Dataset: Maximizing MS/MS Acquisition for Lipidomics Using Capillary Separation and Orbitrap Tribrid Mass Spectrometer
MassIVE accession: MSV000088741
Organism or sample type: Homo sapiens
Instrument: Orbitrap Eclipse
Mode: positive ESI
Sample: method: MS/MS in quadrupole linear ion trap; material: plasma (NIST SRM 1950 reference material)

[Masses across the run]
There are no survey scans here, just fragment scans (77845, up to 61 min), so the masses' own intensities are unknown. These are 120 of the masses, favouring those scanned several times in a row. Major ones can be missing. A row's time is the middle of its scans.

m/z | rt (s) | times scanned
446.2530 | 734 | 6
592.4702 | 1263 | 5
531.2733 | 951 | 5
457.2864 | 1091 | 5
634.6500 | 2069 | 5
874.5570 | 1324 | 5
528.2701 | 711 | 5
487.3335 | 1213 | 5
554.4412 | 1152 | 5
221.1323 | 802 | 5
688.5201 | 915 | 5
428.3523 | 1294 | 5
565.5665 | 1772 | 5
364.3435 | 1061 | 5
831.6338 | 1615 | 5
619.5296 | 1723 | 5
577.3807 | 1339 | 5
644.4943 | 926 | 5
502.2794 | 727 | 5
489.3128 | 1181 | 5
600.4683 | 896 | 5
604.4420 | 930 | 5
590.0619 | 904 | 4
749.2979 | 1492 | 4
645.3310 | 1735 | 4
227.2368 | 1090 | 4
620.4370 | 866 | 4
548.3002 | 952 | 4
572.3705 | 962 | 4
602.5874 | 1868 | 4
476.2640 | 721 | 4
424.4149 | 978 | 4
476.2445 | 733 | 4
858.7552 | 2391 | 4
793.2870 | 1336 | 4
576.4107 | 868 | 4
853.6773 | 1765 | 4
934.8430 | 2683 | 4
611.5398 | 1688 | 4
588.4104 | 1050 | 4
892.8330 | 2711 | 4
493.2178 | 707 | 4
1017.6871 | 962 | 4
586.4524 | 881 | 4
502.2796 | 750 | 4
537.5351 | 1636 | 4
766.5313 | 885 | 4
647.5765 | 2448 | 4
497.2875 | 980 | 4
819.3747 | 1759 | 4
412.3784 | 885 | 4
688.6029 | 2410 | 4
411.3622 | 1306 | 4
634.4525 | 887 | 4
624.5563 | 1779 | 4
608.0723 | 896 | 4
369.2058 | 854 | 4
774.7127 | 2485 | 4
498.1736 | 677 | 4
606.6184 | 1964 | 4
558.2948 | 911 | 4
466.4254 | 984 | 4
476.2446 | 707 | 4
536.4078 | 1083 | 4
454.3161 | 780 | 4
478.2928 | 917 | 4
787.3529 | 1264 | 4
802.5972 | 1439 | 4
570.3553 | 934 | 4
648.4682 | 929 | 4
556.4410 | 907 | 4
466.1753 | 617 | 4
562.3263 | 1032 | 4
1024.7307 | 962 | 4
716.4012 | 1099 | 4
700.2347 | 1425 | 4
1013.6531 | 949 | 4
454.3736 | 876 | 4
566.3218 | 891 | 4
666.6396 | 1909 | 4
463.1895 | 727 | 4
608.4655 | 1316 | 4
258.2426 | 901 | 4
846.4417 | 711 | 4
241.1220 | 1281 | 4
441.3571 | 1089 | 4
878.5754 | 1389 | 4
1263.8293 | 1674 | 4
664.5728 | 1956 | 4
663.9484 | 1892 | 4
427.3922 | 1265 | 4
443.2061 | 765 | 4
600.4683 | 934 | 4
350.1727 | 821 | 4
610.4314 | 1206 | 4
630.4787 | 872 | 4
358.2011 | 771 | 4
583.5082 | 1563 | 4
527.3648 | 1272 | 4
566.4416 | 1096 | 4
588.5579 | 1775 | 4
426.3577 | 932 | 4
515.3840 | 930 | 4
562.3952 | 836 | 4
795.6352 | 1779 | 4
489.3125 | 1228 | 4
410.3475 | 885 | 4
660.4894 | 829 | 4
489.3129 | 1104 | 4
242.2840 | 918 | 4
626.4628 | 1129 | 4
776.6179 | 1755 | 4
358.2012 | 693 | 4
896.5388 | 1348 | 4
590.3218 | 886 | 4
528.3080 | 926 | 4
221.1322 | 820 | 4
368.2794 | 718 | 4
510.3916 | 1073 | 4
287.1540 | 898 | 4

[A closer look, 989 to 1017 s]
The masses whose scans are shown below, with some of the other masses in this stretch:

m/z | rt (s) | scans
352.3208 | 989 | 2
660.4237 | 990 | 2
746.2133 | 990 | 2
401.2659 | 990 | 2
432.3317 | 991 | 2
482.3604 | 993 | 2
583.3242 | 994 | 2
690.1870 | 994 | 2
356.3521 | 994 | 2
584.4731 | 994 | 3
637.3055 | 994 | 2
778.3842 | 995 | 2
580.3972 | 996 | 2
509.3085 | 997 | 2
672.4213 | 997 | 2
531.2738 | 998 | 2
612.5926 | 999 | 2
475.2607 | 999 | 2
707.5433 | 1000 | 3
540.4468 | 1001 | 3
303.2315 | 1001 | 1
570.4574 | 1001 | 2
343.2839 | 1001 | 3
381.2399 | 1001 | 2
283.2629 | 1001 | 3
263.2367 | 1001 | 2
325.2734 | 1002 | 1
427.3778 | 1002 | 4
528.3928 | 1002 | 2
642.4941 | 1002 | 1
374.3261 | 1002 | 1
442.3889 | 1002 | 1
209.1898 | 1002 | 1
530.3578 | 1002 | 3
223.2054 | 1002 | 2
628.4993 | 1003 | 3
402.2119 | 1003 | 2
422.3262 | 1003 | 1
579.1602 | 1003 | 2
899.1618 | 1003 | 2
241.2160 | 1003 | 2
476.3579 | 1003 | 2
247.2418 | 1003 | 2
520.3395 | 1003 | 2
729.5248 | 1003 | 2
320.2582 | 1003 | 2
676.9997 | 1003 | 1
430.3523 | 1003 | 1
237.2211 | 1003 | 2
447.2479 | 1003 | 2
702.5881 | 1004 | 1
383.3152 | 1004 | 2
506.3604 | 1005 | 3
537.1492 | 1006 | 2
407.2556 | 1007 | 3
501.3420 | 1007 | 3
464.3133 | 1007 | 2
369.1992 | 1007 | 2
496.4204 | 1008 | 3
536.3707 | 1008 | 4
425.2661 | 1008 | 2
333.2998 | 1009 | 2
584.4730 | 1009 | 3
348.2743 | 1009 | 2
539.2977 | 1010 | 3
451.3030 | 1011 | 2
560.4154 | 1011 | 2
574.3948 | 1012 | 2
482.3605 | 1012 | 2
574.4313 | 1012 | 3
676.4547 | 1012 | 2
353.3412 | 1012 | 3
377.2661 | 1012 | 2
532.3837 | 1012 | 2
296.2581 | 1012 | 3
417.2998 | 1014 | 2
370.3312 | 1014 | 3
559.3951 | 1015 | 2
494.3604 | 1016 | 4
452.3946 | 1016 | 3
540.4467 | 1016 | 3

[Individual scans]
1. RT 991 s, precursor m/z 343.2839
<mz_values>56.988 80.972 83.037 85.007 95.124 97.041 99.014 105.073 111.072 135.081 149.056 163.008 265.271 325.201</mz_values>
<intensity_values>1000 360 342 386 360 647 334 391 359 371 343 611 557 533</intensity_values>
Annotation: Composition C20H39O4+; not identified further. This scan alone may not settle the call. Much of the strong signal is not assigned to this ion.

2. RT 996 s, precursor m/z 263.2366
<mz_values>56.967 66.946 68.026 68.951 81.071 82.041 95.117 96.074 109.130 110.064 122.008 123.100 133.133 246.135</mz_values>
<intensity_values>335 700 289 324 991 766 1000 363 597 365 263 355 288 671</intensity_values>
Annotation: Composition C18H31O+; not identified further. This scan alone may not settle the call. Much of the strong signal is not assigned to this ion.

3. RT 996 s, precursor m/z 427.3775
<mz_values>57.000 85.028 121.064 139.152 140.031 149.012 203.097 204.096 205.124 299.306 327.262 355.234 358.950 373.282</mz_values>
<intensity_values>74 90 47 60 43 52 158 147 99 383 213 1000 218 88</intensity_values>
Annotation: Best ion formula, uncertain: C26H51O4+. This scan alone may not settle the call. Much of the strong signal is not assigned to this ion.

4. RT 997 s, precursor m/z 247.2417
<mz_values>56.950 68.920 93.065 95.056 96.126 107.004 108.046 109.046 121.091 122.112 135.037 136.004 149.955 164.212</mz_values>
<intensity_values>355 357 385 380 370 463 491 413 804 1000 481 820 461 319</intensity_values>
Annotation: Composition C18H31+; not identified further. This scan alone may not settle the call. Much of the strong signal is not assigned to this ion.

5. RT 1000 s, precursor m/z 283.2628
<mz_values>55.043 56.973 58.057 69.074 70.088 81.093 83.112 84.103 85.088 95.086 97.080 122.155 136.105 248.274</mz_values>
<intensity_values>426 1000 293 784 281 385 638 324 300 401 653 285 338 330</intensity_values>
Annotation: Best ion formula, uncertain: C18H35O2+. Much of the strong signal is not assigned to this ion.

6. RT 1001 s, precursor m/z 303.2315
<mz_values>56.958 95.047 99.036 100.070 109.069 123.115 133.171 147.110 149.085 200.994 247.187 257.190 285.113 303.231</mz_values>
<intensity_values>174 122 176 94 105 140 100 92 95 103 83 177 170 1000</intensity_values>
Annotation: Best ion formula, uncertain: C20H31O2+.

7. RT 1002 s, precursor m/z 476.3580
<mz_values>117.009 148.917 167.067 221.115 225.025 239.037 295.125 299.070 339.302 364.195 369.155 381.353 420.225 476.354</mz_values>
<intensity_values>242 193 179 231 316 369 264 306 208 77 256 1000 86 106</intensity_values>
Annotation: Reads as siloxane background ion. This scan alone may not settle the call. (p = 0.93)

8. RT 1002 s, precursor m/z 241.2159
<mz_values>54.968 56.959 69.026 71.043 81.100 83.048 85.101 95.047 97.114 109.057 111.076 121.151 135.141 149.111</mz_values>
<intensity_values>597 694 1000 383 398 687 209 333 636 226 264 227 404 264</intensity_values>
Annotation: Composition C15H29O2+; not identified further. This scan alone may not settle the call. Much of the strong signal is not assigned to this ion.

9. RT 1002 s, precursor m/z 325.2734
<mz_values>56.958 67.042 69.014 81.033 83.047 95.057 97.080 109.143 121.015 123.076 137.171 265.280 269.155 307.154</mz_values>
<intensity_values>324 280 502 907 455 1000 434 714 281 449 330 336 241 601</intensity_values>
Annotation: Composition C20H37O3+; not identified further. This scan alone may not settle the call. Much of the strong signal is not assigned to this ion.

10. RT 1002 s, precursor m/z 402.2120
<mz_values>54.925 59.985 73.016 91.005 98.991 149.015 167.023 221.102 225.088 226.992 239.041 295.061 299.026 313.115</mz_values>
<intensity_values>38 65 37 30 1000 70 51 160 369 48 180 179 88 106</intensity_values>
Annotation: Reads as siloxane background ion. This scan alone may not settle the call. (p = 0.93)

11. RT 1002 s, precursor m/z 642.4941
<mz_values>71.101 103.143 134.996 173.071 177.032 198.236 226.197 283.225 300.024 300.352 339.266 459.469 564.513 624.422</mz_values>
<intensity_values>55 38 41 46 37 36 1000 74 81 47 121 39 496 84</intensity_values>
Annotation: Best ion formula, uncertain: C36H68NO8+. This scan alone may not settle the call. Much of the strong signal is not assigned to this ion.

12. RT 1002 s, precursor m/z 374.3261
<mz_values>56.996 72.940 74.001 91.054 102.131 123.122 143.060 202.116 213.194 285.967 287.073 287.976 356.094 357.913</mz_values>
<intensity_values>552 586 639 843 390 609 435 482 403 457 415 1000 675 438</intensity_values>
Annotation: Unassigned.

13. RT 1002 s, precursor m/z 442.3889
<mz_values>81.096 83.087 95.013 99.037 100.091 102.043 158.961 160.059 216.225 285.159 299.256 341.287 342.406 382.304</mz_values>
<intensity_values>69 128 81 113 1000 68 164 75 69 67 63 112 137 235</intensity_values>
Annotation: Best ion formula, uncertain: C26H52NO4+. Much of the strong signal is not assigned to this ion.

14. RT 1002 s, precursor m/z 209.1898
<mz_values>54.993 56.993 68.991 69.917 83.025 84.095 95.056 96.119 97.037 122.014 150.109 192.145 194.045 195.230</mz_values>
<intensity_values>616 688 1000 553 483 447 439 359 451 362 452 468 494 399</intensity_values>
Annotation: No confident match or formula.

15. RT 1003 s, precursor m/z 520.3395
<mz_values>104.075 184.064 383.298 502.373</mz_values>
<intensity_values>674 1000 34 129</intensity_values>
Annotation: Best ion formula, uncertain: C26H51NO7P+. (p = 0.55)

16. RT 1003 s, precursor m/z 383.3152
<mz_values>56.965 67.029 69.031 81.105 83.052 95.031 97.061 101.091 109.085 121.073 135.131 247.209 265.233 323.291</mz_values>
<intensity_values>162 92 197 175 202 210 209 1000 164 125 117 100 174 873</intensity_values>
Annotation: Composition C23H43O4+; not identified further. This scan alone may not settle the call. Much of the strong signal is not assigned to this ion.

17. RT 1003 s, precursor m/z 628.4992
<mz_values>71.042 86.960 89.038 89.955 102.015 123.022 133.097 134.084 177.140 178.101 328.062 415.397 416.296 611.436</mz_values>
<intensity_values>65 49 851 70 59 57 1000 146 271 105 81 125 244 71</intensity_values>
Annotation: Composition C32H70NO10+; not identified further. This scan alone may not settle the call. Much of the strong signal is not assigned to this ion.

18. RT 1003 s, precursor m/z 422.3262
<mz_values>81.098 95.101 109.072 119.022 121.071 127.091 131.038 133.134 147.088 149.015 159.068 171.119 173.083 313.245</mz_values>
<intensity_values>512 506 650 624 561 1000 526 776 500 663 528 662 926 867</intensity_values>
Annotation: Unassigned.

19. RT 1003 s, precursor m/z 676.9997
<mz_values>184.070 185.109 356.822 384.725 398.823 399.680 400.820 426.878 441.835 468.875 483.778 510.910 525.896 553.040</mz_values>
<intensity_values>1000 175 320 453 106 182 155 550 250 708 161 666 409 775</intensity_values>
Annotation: Reads as inorganic or metal-containing ion. (p = 0.65)

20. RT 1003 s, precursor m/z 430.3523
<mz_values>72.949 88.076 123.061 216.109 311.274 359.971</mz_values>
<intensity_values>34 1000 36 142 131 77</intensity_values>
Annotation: Best ion formula, uncertain: C24H48NO5+. (p = 0.58).
Assigned peaks:
- 88.076 C4H10NO+

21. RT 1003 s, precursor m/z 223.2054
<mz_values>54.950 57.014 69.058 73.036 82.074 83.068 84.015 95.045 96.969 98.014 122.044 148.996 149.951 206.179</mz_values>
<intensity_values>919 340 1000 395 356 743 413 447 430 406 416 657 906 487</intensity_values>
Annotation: Composition C15H27O+; not identified further. This scan alone may not settle the call. Much of the strong signal is not assigned to this ion.

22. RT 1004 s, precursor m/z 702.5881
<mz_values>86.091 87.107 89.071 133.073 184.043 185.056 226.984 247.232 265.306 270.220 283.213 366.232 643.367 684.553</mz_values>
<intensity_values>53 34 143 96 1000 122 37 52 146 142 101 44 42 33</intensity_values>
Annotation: Best ion formula, uncertain: C40H80NO8+. Another ion of the same compound would help confirm this. Much of the strong signal is not assigned to this ion.

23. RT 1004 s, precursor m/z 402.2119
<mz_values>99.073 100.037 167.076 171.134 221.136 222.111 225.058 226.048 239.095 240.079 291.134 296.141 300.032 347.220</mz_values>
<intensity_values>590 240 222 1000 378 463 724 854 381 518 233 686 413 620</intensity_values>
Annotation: Reads as siloxane background ion. This scan alone may not settle the call. (p = 0.93)

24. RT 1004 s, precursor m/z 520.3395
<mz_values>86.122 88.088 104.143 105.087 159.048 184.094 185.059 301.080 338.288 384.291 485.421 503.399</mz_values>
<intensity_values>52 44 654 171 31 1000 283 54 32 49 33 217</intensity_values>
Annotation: Composition C26H51NO7P+; not identified further. This scan alone may not settle the call.

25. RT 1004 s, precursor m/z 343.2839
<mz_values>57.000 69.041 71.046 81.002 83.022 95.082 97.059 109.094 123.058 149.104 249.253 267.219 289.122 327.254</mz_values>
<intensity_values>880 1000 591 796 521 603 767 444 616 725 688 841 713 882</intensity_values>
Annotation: Composition C20H39O4+; not identified further. This scan alone may not settle the call. Much of the strong signal is not assigned to this ion.

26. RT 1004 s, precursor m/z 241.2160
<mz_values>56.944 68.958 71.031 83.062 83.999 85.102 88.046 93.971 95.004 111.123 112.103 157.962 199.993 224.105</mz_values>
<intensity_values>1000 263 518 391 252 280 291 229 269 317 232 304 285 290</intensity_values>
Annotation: Composition C15H29O2+; not identified further. This scan alone may not settle the call. Much of the strong signal is not assigned to this ion.

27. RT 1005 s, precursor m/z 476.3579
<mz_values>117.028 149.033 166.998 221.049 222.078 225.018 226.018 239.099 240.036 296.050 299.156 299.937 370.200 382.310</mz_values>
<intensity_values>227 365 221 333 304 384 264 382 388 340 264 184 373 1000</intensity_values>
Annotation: Reads as siloxane background ion. This scan alone may not settle the call. (p = 0.93)

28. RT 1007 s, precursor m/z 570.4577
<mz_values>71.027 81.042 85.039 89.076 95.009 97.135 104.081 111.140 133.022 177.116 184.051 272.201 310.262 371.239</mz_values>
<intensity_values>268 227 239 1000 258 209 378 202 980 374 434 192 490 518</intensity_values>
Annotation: No annotation.

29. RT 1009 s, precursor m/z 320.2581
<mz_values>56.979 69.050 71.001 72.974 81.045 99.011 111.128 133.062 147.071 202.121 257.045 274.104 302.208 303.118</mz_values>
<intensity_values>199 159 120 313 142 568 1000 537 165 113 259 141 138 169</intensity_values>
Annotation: Best ion formula, uncertain: C20H34NO2+. Much of the strong signal is not assigned to this ion.

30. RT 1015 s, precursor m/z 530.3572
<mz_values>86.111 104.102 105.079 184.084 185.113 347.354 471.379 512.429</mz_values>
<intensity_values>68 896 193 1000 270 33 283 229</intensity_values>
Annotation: Best ion formula, uncertain: C26H54NNaO6P+. Another ion of the same compound would help confirm this.

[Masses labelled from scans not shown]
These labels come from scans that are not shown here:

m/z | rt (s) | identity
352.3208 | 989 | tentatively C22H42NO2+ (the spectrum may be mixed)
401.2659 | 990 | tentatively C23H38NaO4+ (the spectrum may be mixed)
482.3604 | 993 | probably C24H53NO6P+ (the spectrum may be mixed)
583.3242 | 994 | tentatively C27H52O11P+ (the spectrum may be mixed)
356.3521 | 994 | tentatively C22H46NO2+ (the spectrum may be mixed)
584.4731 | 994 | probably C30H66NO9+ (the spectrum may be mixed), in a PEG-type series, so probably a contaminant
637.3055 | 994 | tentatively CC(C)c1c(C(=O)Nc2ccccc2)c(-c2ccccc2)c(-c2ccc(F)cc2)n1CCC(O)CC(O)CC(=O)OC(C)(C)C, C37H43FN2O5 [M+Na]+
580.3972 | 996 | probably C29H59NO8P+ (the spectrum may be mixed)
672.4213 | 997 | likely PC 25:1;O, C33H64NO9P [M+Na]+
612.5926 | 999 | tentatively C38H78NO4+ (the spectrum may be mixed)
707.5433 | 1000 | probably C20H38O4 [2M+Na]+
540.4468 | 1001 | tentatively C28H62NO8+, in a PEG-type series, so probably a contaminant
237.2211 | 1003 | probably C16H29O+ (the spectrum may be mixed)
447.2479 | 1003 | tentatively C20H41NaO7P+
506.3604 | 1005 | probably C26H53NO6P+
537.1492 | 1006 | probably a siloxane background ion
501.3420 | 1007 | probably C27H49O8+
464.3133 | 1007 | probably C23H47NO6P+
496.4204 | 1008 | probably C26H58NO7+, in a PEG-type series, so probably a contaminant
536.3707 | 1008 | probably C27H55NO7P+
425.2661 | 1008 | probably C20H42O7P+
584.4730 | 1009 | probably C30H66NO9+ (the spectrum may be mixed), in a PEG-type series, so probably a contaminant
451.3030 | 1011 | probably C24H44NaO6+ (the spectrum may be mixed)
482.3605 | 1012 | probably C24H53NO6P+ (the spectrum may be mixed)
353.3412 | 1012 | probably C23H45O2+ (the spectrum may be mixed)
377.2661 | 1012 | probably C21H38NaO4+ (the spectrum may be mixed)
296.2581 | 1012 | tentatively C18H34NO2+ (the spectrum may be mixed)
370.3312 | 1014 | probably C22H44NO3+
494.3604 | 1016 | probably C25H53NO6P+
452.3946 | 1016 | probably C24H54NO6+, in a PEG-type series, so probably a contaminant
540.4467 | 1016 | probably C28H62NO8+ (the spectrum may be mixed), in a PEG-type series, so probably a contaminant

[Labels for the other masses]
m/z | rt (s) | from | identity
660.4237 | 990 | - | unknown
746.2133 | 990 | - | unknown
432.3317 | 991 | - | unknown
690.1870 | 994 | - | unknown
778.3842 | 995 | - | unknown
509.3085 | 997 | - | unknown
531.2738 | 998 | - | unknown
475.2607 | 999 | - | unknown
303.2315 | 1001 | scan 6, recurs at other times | tentatively C20H31O2+ (perhaps background, or a peak's tail)
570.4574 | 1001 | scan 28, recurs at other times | unknown (perhaps background, or a peak's tail)
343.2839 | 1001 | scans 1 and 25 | probably C20H39O4+ (the spectrum may be mixed)
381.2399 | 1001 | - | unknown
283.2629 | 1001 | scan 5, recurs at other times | tentatively C18H35O2+ (the spectrum may be mixed) (perhaps background, or a peak's tail)
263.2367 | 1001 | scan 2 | probably C18H31O+ (the spectrum may be mixed)
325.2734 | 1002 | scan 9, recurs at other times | probably C20H37O3+ (the spectrum may be mixed) (perhaps background, or a peak's tail)
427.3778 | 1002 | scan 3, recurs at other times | tentatively C26H51O4+ (the spectrum may be mixed) (perhaps background, or a peak's tail)
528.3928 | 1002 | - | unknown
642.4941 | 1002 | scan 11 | tentatively C36H68NO8+ (the spectrum may be mixed)
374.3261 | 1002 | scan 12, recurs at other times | unknown (perhaps background, or a peak's tail)
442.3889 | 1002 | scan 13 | tentatively C26H52NO4+ (the spectrum may be mixed)
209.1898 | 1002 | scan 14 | unknown
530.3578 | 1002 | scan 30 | tentatively C26H54NNaO6P+
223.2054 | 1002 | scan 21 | probably C15H27O+ (the spectrum may be mixed)
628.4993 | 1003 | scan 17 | probably C32H70NO10+ (the spectrum may be mixed), in a PEG-type series, so probably a contaminant
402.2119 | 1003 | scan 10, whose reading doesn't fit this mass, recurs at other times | unknown (perhaps background, or a peak's tail)
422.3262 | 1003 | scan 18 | unknown
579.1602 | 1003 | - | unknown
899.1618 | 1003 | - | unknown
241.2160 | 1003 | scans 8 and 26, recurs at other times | probably C15H29O2+ (the spectrum may be mixed) (perhaps background, or a peak's tail)
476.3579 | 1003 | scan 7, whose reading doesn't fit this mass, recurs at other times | unknown (perhaps background, or a peak's tail)
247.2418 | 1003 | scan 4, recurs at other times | probably C18H31+ (the spectrum may be mixed) (perhaps background, or a peak's tail)
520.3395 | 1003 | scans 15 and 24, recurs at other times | tentatively C26H51NO7P+ (perhaps background, or a peak's tail)
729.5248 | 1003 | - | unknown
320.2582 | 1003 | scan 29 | tentatively C20H34NO2+ (the spectrum may be mixed)
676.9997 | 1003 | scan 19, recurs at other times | probably an inorganic or metal-containing ion (perhaps background, or a peak's tail)
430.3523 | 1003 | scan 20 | tentatively C24H48NO5+
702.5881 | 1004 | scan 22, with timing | probably [2M+NH4]+ of the molecule that gives 707.5433 (C20H38O4)
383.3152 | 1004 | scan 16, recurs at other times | probably C23H43O4+ (the spectrum may be mixed) (perhaps background, or a peak's tail)
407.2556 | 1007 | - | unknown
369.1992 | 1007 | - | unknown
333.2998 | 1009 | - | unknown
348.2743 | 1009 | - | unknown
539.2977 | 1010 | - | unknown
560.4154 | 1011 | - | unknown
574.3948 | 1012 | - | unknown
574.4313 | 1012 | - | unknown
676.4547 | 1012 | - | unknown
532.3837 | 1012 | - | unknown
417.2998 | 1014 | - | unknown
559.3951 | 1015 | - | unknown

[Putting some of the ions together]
- At 1000 s, 2 masses probably come from one molecule, C20H38O4: 707.5433 [2M+Na]+ and 702.5881 [2M+NH4]+.